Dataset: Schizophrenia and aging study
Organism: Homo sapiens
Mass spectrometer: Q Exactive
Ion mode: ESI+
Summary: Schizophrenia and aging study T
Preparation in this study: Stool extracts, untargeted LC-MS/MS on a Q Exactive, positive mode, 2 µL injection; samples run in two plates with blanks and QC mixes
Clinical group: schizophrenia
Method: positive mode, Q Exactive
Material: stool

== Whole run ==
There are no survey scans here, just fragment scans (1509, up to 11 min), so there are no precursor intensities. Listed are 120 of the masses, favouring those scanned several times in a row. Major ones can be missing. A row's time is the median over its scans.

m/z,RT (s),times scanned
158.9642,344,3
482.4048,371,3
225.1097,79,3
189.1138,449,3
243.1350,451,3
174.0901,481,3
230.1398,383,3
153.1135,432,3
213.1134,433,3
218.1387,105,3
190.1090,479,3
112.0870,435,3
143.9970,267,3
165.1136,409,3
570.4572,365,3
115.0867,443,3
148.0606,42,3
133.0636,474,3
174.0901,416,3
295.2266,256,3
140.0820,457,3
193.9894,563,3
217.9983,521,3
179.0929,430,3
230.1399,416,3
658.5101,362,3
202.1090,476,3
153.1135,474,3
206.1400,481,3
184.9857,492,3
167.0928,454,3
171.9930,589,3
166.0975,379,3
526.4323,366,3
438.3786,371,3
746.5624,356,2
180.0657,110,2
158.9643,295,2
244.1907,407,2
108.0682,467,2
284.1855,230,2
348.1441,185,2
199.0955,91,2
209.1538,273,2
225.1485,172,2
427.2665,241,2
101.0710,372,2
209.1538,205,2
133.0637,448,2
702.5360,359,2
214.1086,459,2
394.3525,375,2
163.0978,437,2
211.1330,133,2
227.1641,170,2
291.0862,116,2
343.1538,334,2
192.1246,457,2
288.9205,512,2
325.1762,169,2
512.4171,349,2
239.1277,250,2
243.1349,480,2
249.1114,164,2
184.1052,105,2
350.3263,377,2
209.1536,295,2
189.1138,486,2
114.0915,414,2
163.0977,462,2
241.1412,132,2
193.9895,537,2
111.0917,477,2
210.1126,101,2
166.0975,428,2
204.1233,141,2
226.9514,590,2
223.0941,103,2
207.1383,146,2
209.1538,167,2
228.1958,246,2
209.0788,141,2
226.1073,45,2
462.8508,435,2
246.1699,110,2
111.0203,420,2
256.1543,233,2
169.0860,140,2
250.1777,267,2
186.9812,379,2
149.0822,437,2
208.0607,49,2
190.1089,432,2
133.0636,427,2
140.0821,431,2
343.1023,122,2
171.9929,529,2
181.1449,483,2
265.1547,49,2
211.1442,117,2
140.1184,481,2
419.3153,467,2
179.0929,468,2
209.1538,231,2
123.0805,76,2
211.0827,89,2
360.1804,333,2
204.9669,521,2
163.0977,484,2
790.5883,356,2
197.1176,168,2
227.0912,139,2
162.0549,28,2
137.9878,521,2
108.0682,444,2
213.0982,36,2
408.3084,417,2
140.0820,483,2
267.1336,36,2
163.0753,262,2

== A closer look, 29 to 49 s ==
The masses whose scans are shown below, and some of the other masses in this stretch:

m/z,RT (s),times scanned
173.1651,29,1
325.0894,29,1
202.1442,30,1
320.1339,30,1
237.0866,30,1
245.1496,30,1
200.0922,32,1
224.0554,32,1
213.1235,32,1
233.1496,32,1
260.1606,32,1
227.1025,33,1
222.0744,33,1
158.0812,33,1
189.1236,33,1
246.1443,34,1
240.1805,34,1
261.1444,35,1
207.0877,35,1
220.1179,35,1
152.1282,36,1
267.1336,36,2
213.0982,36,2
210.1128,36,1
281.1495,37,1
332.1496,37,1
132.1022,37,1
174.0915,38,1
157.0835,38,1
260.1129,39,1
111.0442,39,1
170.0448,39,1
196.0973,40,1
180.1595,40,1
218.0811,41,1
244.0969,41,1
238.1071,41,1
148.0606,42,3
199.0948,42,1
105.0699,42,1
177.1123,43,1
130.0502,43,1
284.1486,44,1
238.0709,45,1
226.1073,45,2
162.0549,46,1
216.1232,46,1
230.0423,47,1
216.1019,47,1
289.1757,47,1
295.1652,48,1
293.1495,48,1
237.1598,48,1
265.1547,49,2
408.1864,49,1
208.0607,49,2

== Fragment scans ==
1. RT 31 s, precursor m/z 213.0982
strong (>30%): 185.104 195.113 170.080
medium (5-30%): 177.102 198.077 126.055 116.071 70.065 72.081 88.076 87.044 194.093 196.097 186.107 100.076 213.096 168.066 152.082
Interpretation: Likely formula C8H12N4O3 ([M+H]+, ion C8H13N4O3+). Likely class: Diazines.
Peaks:
- 213.096 = C8H13N4O3+ precursor
- 185.104 = C7H13N4O2+ (CO lost)
- 170.080 = C6H10N4O2+•
- 152.082 = C7H10N3O+ (CH3NO2 lost)
- 126.055 = C6H8NO2+ (C2H5N3O lost)
- 116.071 = C5H10NO2+ (C3H3N3O lost)
- 100.076 = C5H10NO+
- 88.076 = C4H10NO+
- 87.044 = C4H7O2+
- 72.081 = C4H10N+
- 70.065 = C4H8N+
Possible structures for C8H12N4O3 [M+H]+ (probability):
- CN(C=O)c1c(N)n(C)c(=O)n(C)c1=O: 42%
- COc1nc(N)nc(OC)c1N(C)C=O (in silico): 3%
- not listed: 55%

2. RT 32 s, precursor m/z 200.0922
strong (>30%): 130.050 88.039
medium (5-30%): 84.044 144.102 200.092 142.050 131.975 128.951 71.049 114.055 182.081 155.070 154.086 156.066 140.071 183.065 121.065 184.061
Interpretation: Best ion formula, uncertain: C9H14NO4+.
Peaks:
- 200.092 = C9H14NO4+ precursor
- 184.061 = C8H10NO4+ (CH4 lost)
- 183.065 = C9H11O4+ (NH3 lost)
- 182.081 = C9H12NO3+ (H2O lost)
- 156.066 = C7H10NO3+ (C2H4O lost)
- 155.070 = C8H11O3+ (CH3NO lost)
- 154.086 = C8H12NO2+ (CH2O2 lost)
- 144.102 = C7H14NO2+ (C2O2 lost)
- 142.050 = C6H8NO3+ (C3H6O lost)
- 140.071 = C7H10NO2+ (C2H4O2 lost)
- 130.050 = C5H8NO3+ (C4H6O lost)
- 121.065 = C8H9O+ (CH5NO3 lost)
- 114.055 = C5H8NO2+ (C4H6O2 lost)
- 88.039 = C3H6NO2+
- 84.044 = C4H6NO+
- 71.049 = C4H7O+

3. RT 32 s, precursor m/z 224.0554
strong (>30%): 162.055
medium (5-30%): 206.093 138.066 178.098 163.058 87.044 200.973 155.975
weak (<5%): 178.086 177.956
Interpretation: Likely formula C10H9NO5 ([M+H]+, ion C10H10NO5+). This scan alone may not settle the call.
Peaks:
- 162.055 = C9H8NO2+ (CH2O3 lost)
- 87.044 = C4H7O2+
Possible structures for C10H9NO5 [M+H]+ (probability):
- 2,3-dihydro-3,5-dihydroxy-2-oxo-3-indoleacetic acid, O=C(O)CC1(O)C(=O)Nc2ccc(O)cc21: 36%
- CC1(OC(=O)O)CC2=CC(=O)C(=O)C=C2N1: 4%
- 4,6-dihydroxy-2-oxo-1,3-dihydroquinoline-4-carboxylic acid, O=C1CC(O)(C(=O)O)c2cc(O)ccc2N1: 3%
- not listed: 57%

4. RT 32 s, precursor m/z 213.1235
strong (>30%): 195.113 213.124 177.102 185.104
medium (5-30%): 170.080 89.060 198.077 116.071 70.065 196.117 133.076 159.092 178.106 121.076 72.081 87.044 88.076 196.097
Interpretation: Likely formula C10H16N2O3 ([M+H]+, ion C10H17N2O3+).
Peaks:
- 213.124 = C10H17N2O3+ precursor
- 196.097 = C10H14NO3+ (NH3 lost)
- 195.113 = C10H15N2O2+ (H2O lost)
- 177.102 = C10H13N2O+ (2 H2O lost)
- 159.092 = C10H11N2+ (3 H2O lost)
- 133.076 = C8H9N2+
- 121.076 = C7H9N2+ (C3H8O3 lost)
- 116.071 = C5H10NO2+ (C5H7NO lost)
- 89.060 = C4H9O2+
- 88.076 = C4H10NO+
- 87.044 = C4H7O2+
- 72.081 = C4H10N+
- 70.065 = C4H8N+
Possible structures for C10H16N2O3 [M+H]+ (probability):
- OCCc1cnc(CCO)c(CCO)n1 (in silico): 16%
- not listed: 84%

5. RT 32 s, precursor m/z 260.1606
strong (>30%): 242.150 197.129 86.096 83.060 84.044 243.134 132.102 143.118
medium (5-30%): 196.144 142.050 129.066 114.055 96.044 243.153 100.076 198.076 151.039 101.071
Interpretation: Likely formula C11H21N3O4 ([M+H]+, ion C11H22N3O4+). Likely class: Carboxylic acids and derivatives.
Peaks:
- 243.134 = C11H19N2O4+ (NH3 lost)
- 242.150 = C11H20N3O3+ (H2O lost)
- 197.129 = C10H17N2O2+ (CH5NO2 lost)
- 196.144 = C10H18N3O+ (CH2O2 + H2O lost)
- 143.118 = C7H15N2O+
- 142.050 = C6H8NO3+
- 132.102 = C6H14NO2+
- 129.066 = C5H9N2O2+
- 114.055 = C5H8NO2+
- 101.071 = C4H9N2O+
- 100.076 = C5H10NO+
- 96.044 = C5H6NO+
- 86.096 = C5H12N+
- 84.044 = C4H6NO+
- 83.060 = C4H7N2+
Possible structures for C11H21N3O4 [M+H]+ (probability):
- Gln-Ile, CCC(C)C(NC(=O)C(N)CCC(N)=O)C(=O)O: 10%
- Gln-Leu, CC(C)CC(NC(=O)C(N)CCC(N)=O)C(=O)O: 6%
- not listed: 84%

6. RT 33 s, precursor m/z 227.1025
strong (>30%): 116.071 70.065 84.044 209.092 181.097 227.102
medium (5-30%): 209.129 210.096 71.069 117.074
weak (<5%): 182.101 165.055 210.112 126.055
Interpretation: Level 2: PyroGlu-Pro | C10H14N2O4 | [M+H]+ | O=C1CCC(C(=O)N2CCCC2C(=O)O)N1 Stereochemistry is not determined. (Organic acids and derivatives > Carboxylic acids and derivatives).
Peaks:
- 227.102 = C10H15N2O4+ precursor
- 209.092 = C10H13N2O3+ (H2O lost)
- 181.097 = C9H13N2O2+ (CH2O2 lost)
- 126.055 = C6H8NO2+
- 116.071 = C5H10NO2+
- 84.044 = C4H6NO+ from *C1CCC(=O)N1
- 70.065 = C4H8N+ pyrrolinium (proline/pyrrolidine immonium)

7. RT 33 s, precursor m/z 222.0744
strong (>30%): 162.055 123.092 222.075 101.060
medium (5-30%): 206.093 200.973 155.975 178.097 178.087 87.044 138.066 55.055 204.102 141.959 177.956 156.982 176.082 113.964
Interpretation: Best ion formula, uncertain: C9H13NNaO4+. This ion alone may not settle the call.

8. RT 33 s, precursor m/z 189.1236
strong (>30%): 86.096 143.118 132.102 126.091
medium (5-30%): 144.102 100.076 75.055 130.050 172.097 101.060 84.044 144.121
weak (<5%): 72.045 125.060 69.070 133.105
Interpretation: Likely formula C8H16N2O3 ([M+H]+, ion C8H17N2O3+). Likely class: Carboxylic acids and derivatives.
Peaks:
- 172.097 = C8H14NO3+ (NH3 lost)
- 144.102 = C7H14NO2+ (CH3NO lost)
- 143.118 = C7H15N2O+ (CH2O2 lost)
- 132.102 = C6H14NO2+ (C2H3NO lost)
- 130.050 = C5H8NO3+ (C3H9N lost)
- 126.091 = C7H12NO+ (CH5NO2 lost)
- 125.060 = C7H9O2+
- 101.060 = C5H9O2+ (C3H8N2O lost)
- 100.076 = C5H10NO+ (C3H7NO2 lost)
- 86.096 = C5H12N+
- 84.044 = C4H6NO+
- 75.055 = C2H7N2O+
- 72.045 = C3H6NO+
- 69.070 = C5H9+
Possible structures for C8H16N2O3 [M+H]+ (probability):
- Gly-Ile, CCC(C)C(NC(=O)CN)C(=O)O: 21%
- Gly-Leu, CC(C)CC(NC(=O)CN)C(=O)O: 4%
- not listed: 75%

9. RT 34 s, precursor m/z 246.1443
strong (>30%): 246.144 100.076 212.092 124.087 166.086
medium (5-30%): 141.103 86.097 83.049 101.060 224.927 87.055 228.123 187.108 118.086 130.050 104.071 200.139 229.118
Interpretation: Likely formula C10H19N3O4 ([M+H]+, ion C10H20N3O4+). Likely class: Carboxylic acids and derivatives.
Peaks:
- 246.144 = C10H20N3O4+ precursor
- 229.118 = C10H17N2O4+ (NH3 lost)
- 200.139 = C9H18N3O2+ (CH2O2 lost)
- 187.108 = C8H15N2O3+ (C2H5NO lost)
- 166.086 = C9H12NO2+
- 141.103 = C7H13N2O+
- 130.050 = C5H8NO3+
- 124.087 = C6H10N3+
- 118.086 = C5H12NO2+
- 104.071 = C4H10NO2+
- 101.060 = C5H9O2+
- 100.076 = C5H10NO+
- 87.055 = C3H7N2O+
- 86.097 = C5H12N+
- 83.049 = C5H7O+
Possible structures for C10H19N3O4 [M+H]+ (probability):
- Asparaginyl-Isoleucine, CCC(C)C(NC(=O)C(N)CC(N)=O)C(=O)O: 6%
- Asn-Leu, CC(C)CC(NC(=O)C(N)CC(N)=O)C(=O)O: 5%
- not listed: 89%

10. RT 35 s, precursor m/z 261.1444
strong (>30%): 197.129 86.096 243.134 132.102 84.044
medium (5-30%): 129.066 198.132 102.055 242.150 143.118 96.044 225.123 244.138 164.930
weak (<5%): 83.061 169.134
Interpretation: Likely formula C11H20N2O5 ([M+H]+, ion C11H21N2O5+). Likely class: Carboxylic acids and derivatives.
Peaks:
- 243.134 = C11H19N2O4+ (H2O lost)
- 225.123 = C11H17N2O3+ (2 H2O lost)
- 197.129 = C10H17N2O2+ (CH2O2 + H2O lost)
- 169.134 = C9H17N2O+ (C2H4O4 lost)
- 143.118 = C7H15N2O+
- 132.102 = C6H14NO2+
- 129.066 = C5H9N2O2+
- 102.055 = C4H8NO2+
- 96.044 = C5H6NO+
- 86.096 = C5H12N+
- 84.044 = C4H6NO+
- 83.061 = C4H7N2+
Possible structures for C11H20N2O5 [M+H]+ (probability):
- glutamylisoleucine, CCC(C)C(NC(=O)C(N)CCC(=O)O)C(=O)O: 43%
- Glu-Leu, CC(C)CC(NC(=O)C(N)CCC(=O)O)C(=O)O: 3%
- gamma-Glu-Ile, CCC(C)C(NC(=O)CCC(N)C(=O)O)C(=O)O: 3%
- not listed: 51%

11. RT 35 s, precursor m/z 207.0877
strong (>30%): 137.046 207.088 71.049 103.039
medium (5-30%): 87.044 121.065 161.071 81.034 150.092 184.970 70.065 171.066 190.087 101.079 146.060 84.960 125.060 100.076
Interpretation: Likely formula C9H10N4O2 ([M+H]+, ion C9H11N4O2+).
Peaks:
- 207.088 = C9H11N4O2+ precursor
- 137.046 = C5H5N4O+ (C4H6O lost)
- 125.060 = C7H9O2+ (C2H2N4 lost)
- 87.044 = C4H7O2+
- 81.034 = C5H5O+
- 71.049 = C4H7O+
- 70.065 = C4H8N+
Possible structures for C9H10N4O2 [M+H]+ (probability):
- CC(=O)CCn1cnc2c(=O)[nH]cnc21 (in silico): 9%
- CC(=O)CCn1cnc2nc[nH]c(=O)c21 (in silico): 5%
- 9-(oxolan-2-yl)-1H-purin-6-one, O=c1[nH]cnc2c1ncn2C1CCCO1: 4%
- 9-[(Z)-4-hydroxybut-2-enyl]-1H-purin-6-one, O=c1[nH]cnc2c1ncn2CC=CCO: 3%
- not listed: 79%

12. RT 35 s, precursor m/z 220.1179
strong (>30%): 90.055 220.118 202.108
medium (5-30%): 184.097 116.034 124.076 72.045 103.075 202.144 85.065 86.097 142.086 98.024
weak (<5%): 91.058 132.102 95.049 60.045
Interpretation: [M+H]+, C9H17NO5, CC(C)(CO)C(O)C(=O)NCCC(=O)O, pantothenic acid [level 2] Regioisomers cannot be ruled out by MS2. (Organic oxygen compounds > Organooxygen compounds).
Peaks:
- 220.118 = C9H18NO5+ precursor
- 202.108 = C9H16NO4+ (H2O lost)
- 184.097 = C9H14NO3+ (2 H2O lost)
- 142.086 = C7H12NO2+ (C2H6O3 lost)
- 124.076 = C7H10NO+
- 116.034 = C4H6NO3+ from *C(=O)NCCC(=O)O
- 103.075 = C5H11O2+ from *C(O)C(C)(C)CO
- 98.024 = C4H4NO2+
- 95.049 = C6H7O+
- 90.055 = C3H8NO2+
- 86.097 = C5H12N+
- 85.065 = C5H9O+
- 72.045 = C3H6NO+

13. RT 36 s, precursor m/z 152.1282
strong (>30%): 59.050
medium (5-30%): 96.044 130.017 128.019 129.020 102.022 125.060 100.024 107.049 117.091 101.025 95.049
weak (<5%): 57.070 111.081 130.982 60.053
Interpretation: Likely formula C6H14O3 ([M+NH4]+, ion C6H18NO3+). Likely class: Organooxygen compounds.
Peaks:
- 117.091 = C6H13O2+ (H2O + NH3 lost)
- 59.050 = C3H7O+
- 57.070 = C4H9+
Possible structures for C6H14O3 [M+NH4]+ (probability):
- poly(propylene glycol) macromolecule, CC(O)COC(C)CO: 12%
- 1,1'-oxydi-2-propanol, CC(O)COCC(C)O: 7%
- not listed: 81%

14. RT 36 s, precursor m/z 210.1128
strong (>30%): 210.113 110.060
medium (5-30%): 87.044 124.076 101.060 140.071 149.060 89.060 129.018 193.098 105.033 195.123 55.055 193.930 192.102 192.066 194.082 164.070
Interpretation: The ion is C11H16NO3+.
Peaks:
- 210.113 = C11H16NO3+ precursor
- 194.082 = C10H12NO3+ (CH4 lost)
- 192.102 = C11H14NO2+ (H2O lost)
- 164.070 = C9H10NO2+ (C2H6O lost)
- 149.060 = C9H9O2+ (C2H7NO lost)
- 140.071 = C7H10NO2+ (C4H6O lost)
- 124.076 = C7H10NO+ (C4H6O2 lost)
- 110.060 = C6H8NO+
- 105.033 = C7H5O+
- 101.060 = C5H9O2+
- 87.044 = C4H7O2+
- 55.055 = C4H7+

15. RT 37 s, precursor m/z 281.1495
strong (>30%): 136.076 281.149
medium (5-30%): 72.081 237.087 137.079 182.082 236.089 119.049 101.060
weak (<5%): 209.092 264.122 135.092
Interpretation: [M+H]+ of C14H20N2O4; a weak lead is Val-Tyr, CC(C)C(N)C(=O)NC(Cc1ccc(O)cc1)C(=O)O or something close to it. Likely class: Carboxylic acids and derivatives.
Peaks:
- 281.149 = C14H21N2O4+ precursor
- 237.087 = C11H13N2O4+ (C3H8 lost)
- 209.092 = C10H13N2O3+ (C4H8O lost)
- 182.082 = C9H12NO3+ (C5H9NO lost)
- 136.076 = C8H10NO+
- 135.092 = C8H11N2+
- 119.049 = C8H7O+
- 101.060 = C5H9O2+
- 72.081 = C4H10N+
Possible structures for C14H20N2O4 [M+H]+ (probability):
- Val-Tyr, CC(C)C(N)C(=O)NC(Cc1ccc(O)cc1)C(=O)O: 21%
- Tyrosyl-Valine, CC(C)C(NC(=O)C(N)Cc1ccc(O)cc1)C(=O)O: 5%
- not listed: 74%

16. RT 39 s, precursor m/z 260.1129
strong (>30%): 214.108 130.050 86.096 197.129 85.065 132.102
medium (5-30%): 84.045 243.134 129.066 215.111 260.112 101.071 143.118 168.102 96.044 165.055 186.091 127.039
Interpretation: Likely formula C11H17NO6 ([M+H]+, ion C11H18NO6+). Likely class: Carboxylic acids and derivatives.
Peaks:
- 260.112 = C11H18NO6+ precursor
- 214.108 = C10H16NO4+ (CH2O2 lost)
- 168.102 = C9H14NO2+ (C2H4O4 lost)
- 165.055 = C9H9O3+
- 132.102 = C6H14NO2+
- 130.050 = C5H8NO3+
- 127.039 = C6H7O3+
- 96.044 = C5H6NO+
- 86.096 = C5H12N+
- 85.065 = C5H9O+
- 84.045 = C4H6NO+

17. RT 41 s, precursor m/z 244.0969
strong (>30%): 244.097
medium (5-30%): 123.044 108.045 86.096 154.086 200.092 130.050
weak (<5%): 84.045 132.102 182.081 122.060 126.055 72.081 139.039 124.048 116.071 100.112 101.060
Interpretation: The ion is C14H14NO3+. This scan alone may not settle the call.

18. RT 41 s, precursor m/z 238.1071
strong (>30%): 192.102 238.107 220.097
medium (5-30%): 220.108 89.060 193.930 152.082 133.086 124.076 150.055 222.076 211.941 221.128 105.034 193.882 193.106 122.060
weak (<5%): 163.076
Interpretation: The ion is C12H16NO4+.
Peaks:
- 238.107 = C12H16NO4+ precursor
- 222.076 = C11H12NO4+ (CH4 lost)
- 220.097 = C12H14NO3+ (H2O lost)
- 192.102 = C11H14NO2+ (CH2O2 lost)
- 163.076 = C10H11O2+ (C2H5NO2 lost)
- 150.055 = C8H8NO2+ (C4H8O2 lost)
- 133.086 = C6H13O3+
- 124.076 = C7H10NO+
- 122.060 = C7H8NO+
- 105.034 = C7H5O+
- 89.060 = C4H9O2+

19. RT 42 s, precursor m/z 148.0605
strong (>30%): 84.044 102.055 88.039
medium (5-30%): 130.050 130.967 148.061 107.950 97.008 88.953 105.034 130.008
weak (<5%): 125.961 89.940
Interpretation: C5H9NO4, seen as [M+H]+; assigned to glutamic acid, NC(CCC(=O)O)C(=O)O. Likely class: Carboxylic acids and derivatives.
Peaks:
- 148.061 = C5H10NO4+ precursor
- 130.050 = C5H8NO3+ (H2O lost)
- 102.055 = C4H8NO2+ (CH2O2 lost)
- 88.039 = C3H6NO2+ (C2H4O2 lost)
- 84.044 = C4H6NO+ (CH2O2 + H2O lost)
Possible structures for C5H9NO4 [M+H]+ (probability):
- glutamic acid, NC(CCC(=O)O)C(=O)O: 93%
- not listed: 7%

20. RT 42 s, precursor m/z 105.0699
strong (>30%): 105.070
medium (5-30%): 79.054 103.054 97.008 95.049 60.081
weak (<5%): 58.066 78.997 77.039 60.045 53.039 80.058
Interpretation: The ion is C8H9+.

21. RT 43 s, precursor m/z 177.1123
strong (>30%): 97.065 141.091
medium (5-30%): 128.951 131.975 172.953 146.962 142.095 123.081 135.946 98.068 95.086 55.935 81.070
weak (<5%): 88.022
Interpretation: Likely formula C8H16O4 ([M+H]+, ion C8H17O4+).
Peaks:
- 141.091 = C8H13O2+ (2 H2O lost)
- 123.081 = C8H11O+ (3 H2O lost)
- 97.065 = C6H9O+
- 95.086 = C7H11+
- 81.070 = C6H9+
Possible structures for C8H16O4 [M+H]+ (probability):
- CC(O)C1(O)CCC(O)OC1C (in silico): 18%
- 2,3-Dihydropyrenophorolic acid, CC(O)CCC(O)CCC(=O)O: 4%
- not listed: 78%

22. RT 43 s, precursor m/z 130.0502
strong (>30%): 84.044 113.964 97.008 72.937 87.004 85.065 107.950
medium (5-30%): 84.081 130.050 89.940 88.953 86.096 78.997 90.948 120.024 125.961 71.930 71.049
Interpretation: Comes out with scan 19, and the two masses fit one molecule, C5H9NO4, as [M+H]+ there and [M+H-H2O]+ here. That would make the ion C5H8NO3+.

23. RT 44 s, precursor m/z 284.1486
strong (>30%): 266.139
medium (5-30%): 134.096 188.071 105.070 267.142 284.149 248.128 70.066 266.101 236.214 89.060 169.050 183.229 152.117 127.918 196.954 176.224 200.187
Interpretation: Likely formula C14H21NO5 ([M+H]+, ion C14H22NO5+).
Peaks:
- 284.149 = C14H22NO5+ precursor
- 266.139 = C14H20NO4+ (H2O lost)
- 248.128 = C14H18NO3+ (2 H2O lost)
- 188.071 = C11H10NO2+
- 169.050 = C8H9O4+
- 134.096 = C9H12N+
- 105.070 = C8H9+
- 89.060 = C4H9O2+
- 70.066 = C4H8N+

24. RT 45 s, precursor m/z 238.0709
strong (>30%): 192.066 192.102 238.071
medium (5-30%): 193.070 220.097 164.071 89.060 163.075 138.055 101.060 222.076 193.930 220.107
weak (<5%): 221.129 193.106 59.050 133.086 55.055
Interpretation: Likely formula C11H11NO5 ([M+H]+, ion C11H12NO5+).
Peaks:
- 238.071 = C11H12NO5+ precursor
- 192.066 = C10H10NO3+ (CH2O2 lost)
- 164.071 = C9H10NO2+ (C2H2O3 lost)
- 163.075 = C10H11O2+ (CHNO3 lost)
- 138.055 = C7H8NO2+
- 101.060 = C5H9O2+
- 59.050 = C3H7O+
- 55.055 = C4H7+

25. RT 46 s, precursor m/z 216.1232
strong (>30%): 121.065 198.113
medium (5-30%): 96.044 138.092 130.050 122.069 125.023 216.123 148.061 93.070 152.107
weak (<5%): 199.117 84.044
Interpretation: Likely formula C10H17NO4 ([M+H]+, ion C10H18NO4+).
Peaks:
- 216.123 = C10H18NO4+ precursor
- 198.113 = C10H16NO3+ (H2O lost)
- 152.107 = C9H14NO+ (CH2O2 + H2O lost)
- 148.061 = C5H10NO4+ (C5H8 lost)
- 138.092 = C8H12NO+ (C2H6O3 lost)
- 130.050 = C5H8NO3+ (C5H10O lost)
- 121.065 = C8H9O+
- 96.044 = C5H6NO+
- 93.070 = C7H9+
- 84.044 = C4H6NO+

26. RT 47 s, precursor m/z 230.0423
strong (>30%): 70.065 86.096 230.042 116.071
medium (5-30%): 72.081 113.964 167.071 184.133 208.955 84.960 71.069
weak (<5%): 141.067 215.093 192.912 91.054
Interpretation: The ion is C10H9NNaO4+. This ion alone may not settle the call.

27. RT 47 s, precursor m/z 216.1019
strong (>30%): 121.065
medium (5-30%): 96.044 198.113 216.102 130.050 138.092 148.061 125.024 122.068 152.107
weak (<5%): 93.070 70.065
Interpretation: Best ion formula, uncertain: C13H14NO2+.
Peaks:
- 216.102 = C13H14NO2+ precursor
- 121.065 = C8H9O+ (C5H5NO lost)
- 96.044 = C5H6NO+
- 93.070 = C7H9+
- 70.065 = C4H8N+

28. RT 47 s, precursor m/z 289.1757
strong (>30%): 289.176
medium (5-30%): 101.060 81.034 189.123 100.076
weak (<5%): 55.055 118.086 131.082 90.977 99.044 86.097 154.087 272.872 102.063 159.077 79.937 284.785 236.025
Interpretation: The ion is C13H25N2O5+.
Peaks:
- 289.176 = C13H25N2O5+ precursor
- 189.123 = C8H17N2O3+
- 159.077 = C6H11N2O3+
- 154.087 = C8H12NO2+
- 131.082 = C5H11N2O2+
- 118.086 = C5H12NO2+
- 101.060 = C5H9O2+
- 100.076 = C5H10NO+
- 99.044 = C5H7O2+
- 86.097 = C5H12N+
- 81.034 = C5H5O+
- 55.055 = C4H7+

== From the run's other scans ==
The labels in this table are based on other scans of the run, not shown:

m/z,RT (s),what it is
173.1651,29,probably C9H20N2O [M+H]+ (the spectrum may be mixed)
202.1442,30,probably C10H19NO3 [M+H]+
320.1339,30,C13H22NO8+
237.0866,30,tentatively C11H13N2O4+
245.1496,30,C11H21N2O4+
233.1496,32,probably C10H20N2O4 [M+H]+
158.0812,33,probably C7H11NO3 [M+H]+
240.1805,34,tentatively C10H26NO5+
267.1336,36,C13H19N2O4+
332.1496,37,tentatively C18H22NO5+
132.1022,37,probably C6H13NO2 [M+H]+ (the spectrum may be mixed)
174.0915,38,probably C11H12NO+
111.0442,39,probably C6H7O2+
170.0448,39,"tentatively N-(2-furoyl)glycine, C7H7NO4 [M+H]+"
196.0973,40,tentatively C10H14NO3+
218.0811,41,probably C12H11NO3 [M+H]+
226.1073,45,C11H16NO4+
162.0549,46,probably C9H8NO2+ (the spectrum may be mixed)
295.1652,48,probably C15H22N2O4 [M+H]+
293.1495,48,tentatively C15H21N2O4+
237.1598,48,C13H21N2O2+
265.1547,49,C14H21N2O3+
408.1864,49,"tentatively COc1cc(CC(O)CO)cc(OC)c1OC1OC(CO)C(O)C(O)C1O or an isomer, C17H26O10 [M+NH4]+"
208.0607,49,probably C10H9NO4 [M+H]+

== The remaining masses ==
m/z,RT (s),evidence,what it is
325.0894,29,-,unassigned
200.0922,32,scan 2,tentatively C9H14NO4+
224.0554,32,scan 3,probably C10H9NO5 [M+H]+
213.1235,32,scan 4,probably C10H16N2O3 [M+H]+
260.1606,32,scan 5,probably C11H21N3O4 [M+H]+
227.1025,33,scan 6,"putatively PyroGlu-Pro, C10H14N2O4 [M+H]+"
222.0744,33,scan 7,tentatively C9H13NNaO4+
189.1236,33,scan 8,probably C8H16N2O3 [M+H]+
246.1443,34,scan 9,probably C10H19N3O4 [M+H]+
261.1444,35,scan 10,probably C11H20N2O5 [M+H]+
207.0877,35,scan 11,probably C9H10N4O2 [M+H]+
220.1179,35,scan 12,"putatively pantothenic acid, C9H17NO5 [M+H]+"
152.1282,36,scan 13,probably C6H14O3 [M+NH4]+
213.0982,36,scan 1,probably C8H12N4O3 [M+H]+
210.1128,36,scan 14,C11H16NO3+
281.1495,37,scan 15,"tentatively Val-Tyr or an isomer, C14H20N2O4 [M+H]+"
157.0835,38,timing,probably [M+Na]+ of the molecule that gives 152.1282 (C6H14O3)
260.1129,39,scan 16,probably C11H17NO6 [M+H]+
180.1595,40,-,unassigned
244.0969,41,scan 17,probably C14H14NO3+
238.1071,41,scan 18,C12H16NO4+
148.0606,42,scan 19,"glutamic acid, C5H9NO4 [M+H]+"
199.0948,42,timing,probably [M+Na]+ of the molecule that gives 177.1123 (C8H16O4)
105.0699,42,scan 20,probably C8H9+
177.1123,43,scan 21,probably C8H16O4 [M+H]+
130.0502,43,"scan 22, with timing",probably [M+H-H2O]+ of the molecule that gives 148.0606 (glutamic acid)
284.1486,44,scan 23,probably C14H21NO5 [M+H]+
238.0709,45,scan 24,probably C11H11NO5 [M+H]+
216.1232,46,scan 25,probably C10H17NO4 [M+H]+
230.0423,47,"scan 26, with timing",probably [M+Na]+ of the molecule that gives 208.0607 (C10H9NO4)
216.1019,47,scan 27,tentatively C13H14NO2+
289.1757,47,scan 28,C13H25N2O5+

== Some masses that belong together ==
- At 36 s, 2 masses probably come from one molecule, C6H14O3: 152.1282 [M+NH4]+ and 157.0835 [M+Na]+.
- At 42 s, 2 masses probably come from one molecule, glutamic acid (C5H9NO4): 148.0606 [M+H]+ and 130.0502 [M+H-H2O]+.
- At 43 s, 2 masses probably come from one molecule, C8H16O4: 177.1123 [M+H]+ and 199.0948 [M+Na]+.
- At 49 s, 2 masses probably come from one molecule, C10H9NO4: 208.0607 [M+H]+ and 230.0423 [M+Na]+.